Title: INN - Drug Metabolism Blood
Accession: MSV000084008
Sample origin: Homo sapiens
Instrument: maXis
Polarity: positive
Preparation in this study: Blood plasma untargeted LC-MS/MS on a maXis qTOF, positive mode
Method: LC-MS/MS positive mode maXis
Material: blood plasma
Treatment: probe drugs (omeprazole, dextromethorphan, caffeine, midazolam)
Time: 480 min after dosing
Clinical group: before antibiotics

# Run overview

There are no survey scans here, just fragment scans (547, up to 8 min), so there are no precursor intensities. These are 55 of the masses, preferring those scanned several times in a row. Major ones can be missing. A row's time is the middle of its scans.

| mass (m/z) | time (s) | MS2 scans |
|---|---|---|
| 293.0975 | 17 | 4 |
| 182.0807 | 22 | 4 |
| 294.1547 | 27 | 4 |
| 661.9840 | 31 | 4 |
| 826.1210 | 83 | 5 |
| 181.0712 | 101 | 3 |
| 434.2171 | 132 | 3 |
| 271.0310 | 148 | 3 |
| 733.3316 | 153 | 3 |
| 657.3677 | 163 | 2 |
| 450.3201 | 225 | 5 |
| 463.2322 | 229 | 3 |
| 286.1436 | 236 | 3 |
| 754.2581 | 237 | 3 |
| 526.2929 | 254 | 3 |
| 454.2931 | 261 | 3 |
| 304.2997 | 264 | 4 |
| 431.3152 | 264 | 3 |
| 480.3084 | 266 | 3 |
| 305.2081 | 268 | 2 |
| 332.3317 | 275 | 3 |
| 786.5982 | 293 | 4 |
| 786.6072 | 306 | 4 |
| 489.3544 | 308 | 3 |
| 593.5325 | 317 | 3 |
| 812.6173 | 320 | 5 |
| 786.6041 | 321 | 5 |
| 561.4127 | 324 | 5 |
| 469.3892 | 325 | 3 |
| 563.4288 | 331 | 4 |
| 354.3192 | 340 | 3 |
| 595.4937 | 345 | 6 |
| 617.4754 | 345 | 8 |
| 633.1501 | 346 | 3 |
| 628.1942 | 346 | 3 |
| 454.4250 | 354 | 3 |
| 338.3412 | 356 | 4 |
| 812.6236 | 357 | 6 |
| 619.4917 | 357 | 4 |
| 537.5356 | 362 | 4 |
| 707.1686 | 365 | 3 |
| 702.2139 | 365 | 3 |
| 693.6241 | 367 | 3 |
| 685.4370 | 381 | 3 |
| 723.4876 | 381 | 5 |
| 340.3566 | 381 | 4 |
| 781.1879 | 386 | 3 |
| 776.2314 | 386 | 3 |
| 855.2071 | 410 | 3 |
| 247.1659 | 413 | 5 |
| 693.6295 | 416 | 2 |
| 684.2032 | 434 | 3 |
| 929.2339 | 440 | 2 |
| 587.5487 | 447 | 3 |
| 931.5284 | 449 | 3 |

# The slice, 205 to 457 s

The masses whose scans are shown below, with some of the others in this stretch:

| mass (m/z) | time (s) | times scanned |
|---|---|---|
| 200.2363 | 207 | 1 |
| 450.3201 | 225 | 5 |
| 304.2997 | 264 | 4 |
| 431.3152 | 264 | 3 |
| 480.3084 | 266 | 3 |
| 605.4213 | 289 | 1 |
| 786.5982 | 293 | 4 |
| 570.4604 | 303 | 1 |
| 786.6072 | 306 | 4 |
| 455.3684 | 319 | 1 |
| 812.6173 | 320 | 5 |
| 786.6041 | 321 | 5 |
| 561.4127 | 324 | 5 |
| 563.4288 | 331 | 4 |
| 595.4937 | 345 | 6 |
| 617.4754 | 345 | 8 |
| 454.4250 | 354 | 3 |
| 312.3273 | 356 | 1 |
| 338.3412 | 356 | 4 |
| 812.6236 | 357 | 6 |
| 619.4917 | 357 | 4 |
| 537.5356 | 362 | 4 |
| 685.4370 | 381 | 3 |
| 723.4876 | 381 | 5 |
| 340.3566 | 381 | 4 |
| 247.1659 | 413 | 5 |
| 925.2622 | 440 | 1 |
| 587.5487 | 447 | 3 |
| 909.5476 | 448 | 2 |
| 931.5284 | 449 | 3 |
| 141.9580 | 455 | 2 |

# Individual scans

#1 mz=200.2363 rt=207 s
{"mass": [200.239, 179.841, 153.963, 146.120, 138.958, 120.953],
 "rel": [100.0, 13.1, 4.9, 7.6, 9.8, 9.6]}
Ion formula probably C13H30N+.

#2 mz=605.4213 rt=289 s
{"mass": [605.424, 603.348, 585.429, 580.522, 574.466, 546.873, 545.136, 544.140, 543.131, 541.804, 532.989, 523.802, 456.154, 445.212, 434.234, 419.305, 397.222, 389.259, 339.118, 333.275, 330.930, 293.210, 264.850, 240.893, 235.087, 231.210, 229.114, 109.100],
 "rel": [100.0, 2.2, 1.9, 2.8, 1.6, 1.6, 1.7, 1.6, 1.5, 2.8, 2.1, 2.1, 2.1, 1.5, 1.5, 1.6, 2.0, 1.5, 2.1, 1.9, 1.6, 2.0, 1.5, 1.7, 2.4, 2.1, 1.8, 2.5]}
Ion formula probably C30H62NaO10+. This ion alone may not settle the call.

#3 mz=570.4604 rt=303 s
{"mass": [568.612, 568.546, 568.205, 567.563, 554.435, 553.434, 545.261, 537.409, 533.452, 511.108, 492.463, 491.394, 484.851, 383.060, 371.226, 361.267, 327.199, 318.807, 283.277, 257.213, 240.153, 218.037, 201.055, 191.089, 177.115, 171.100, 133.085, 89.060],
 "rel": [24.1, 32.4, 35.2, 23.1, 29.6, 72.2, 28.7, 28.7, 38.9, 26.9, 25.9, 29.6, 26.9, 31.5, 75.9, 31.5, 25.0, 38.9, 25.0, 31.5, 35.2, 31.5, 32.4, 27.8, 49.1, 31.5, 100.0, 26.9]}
Mass differences fit NH3 to 553.434. Fragments with one fitting formula: 89.060 C4H9O2+. Often a marker: 89.060 (polyethylene glycol unit); isomers are possible.

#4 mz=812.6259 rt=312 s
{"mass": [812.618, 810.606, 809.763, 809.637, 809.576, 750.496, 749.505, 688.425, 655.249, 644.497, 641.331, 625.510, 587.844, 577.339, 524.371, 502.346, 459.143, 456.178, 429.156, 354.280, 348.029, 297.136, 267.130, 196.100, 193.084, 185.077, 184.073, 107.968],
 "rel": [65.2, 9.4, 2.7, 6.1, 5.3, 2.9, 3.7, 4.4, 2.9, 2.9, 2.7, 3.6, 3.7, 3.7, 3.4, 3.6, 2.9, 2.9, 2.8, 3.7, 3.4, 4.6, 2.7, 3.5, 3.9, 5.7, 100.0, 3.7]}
Probably PC 38:3, C46H86NO8P, as [M+H]+. A better scan would help confirm this. (p = 0.80).
Annotated peaks: 184.073 C5H15NO4P+ | 812.618 precursor

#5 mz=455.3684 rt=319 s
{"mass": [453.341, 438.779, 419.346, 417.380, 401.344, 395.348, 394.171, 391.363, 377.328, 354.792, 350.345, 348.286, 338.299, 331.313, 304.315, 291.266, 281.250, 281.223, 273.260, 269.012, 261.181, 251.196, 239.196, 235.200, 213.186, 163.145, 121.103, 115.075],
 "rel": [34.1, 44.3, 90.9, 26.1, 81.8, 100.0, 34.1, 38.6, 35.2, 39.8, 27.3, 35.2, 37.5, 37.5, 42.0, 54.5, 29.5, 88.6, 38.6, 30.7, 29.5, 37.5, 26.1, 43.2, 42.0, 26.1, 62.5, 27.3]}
Ion formula probably C27H51O5+. A better scan would help confirm this.

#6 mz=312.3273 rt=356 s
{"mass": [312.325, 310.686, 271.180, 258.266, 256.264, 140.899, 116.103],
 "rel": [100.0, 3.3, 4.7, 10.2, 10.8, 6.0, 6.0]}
Ion formula probably C20H42NO+.

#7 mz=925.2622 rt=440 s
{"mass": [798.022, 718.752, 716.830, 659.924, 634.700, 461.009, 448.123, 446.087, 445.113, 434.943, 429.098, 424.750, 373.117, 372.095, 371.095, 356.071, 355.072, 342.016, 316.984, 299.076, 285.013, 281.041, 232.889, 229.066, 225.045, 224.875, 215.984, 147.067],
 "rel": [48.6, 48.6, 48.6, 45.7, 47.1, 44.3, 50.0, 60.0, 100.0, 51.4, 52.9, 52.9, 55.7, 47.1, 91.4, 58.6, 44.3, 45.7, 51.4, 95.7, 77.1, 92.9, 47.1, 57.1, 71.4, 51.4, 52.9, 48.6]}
Reads as siloxane background ion. A better scan would help confirm this. (p = 0.78)

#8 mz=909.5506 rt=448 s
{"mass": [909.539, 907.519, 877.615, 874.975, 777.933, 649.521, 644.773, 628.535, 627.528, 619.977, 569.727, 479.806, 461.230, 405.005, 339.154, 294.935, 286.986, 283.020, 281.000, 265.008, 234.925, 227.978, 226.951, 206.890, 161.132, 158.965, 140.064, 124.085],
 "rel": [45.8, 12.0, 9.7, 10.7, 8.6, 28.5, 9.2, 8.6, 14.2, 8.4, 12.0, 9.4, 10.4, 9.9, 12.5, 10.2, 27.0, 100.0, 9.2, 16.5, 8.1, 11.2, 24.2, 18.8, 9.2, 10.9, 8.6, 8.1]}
A weak lead: PI 38:4, C47H83O13P, [M+Na]+. (p = 0.58)

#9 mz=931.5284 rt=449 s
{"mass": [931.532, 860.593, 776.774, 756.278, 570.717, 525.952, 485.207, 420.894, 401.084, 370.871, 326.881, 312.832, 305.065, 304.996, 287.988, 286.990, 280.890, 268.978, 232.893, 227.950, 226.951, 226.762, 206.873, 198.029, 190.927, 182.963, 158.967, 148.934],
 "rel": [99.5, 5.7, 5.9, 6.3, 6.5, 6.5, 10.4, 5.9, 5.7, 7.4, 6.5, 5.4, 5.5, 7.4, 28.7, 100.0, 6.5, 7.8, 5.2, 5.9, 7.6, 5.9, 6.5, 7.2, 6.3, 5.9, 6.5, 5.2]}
Appears at about the same time as scan 8, and together they fit one molecule, C47H83O13P, as [M+Na]+ there and [M+2Na-H]+ here. Going by this scan only: Likely formula C49H81O13P ([M+Na]+, ion C49H81NaO13P+). A better scan would help confirm this. (p = 0.71)

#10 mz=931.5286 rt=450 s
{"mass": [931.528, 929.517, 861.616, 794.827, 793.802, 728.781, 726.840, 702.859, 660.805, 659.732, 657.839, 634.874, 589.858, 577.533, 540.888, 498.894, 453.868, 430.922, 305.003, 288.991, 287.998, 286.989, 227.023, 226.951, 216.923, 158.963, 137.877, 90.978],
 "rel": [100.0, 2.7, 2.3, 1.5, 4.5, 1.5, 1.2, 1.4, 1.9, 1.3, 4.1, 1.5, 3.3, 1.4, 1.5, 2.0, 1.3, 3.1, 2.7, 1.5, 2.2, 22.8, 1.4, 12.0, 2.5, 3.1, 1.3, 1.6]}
Elutes with scan 8, and together they fit one molecule, C47H83O13P, as [M+Na]+ there and [M+2Na-H]+ here. From this scan alone: Ion formula probably C49H81NaO13P+. A better scan would help confirm this.

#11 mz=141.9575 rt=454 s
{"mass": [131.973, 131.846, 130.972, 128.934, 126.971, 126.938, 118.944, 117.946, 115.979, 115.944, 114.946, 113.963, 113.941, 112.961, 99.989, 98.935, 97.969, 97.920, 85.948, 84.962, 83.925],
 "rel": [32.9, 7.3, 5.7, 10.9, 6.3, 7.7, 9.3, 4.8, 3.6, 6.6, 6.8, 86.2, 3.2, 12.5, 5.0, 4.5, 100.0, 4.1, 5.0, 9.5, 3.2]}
Reads as inorganic or metal-containing ion. (p = 0.80)

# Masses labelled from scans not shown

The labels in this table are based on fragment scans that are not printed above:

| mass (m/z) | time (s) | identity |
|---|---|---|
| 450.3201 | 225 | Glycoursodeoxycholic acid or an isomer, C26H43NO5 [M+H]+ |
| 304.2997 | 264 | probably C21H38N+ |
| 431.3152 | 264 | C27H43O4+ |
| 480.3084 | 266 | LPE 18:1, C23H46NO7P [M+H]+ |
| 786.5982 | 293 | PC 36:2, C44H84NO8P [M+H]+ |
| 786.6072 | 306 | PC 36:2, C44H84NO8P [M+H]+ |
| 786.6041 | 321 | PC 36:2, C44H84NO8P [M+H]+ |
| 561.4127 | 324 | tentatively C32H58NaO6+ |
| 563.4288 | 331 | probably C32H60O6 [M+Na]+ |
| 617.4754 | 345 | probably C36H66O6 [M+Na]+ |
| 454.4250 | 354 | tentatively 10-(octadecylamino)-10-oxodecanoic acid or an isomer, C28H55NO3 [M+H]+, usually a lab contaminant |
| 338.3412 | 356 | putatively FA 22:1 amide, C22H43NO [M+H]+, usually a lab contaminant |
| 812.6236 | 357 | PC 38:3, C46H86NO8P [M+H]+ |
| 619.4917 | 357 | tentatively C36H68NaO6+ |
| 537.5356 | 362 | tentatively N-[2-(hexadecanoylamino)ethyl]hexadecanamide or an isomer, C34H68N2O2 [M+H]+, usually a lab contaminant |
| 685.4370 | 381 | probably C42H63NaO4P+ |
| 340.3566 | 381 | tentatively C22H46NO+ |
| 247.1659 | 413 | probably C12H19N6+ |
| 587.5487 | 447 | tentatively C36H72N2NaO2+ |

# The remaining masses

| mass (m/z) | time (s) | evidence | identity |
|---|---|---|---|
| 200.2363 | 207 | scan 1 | tentatively C13H30N+ |
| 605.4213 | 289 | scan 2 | tentatively C30H62NaO10+, in a PEG-type series, so probably a contaminant |
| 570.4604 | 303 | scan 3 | unknown |
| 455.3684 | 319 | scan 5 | tentatively C27H51O5+ |
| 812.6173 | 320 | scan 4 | likely PC 38:3, C46H86NO8P [M+H]+ |
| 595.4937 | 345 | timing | probably [M+H]+ of the molecule that gives 617.4754 (C36H66O6) |
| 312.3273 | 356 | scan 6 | tentatively C20H42NO+ |
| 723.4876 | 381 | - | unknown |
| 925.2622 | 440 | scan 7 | probably a siloxane background ion |
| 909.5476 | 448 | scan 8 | tentatively PI 38:4, C47H83O13P [M+Na]+ |
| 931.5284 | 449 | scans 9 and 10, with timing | probably C49H81O13P [M+Na]+, though it may just be [M+2Na-H]+ of the molecule that gives 909.5476 (tentatively PI 38:4) |
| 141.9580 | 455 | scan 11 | probably an inorganic or metal-containing ion |

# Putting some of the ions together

- At 345 s, 2 masses probably come from one molecule, C36H66O6: 617.4754 [M+Na]+ and 595.4937 [M+H]+.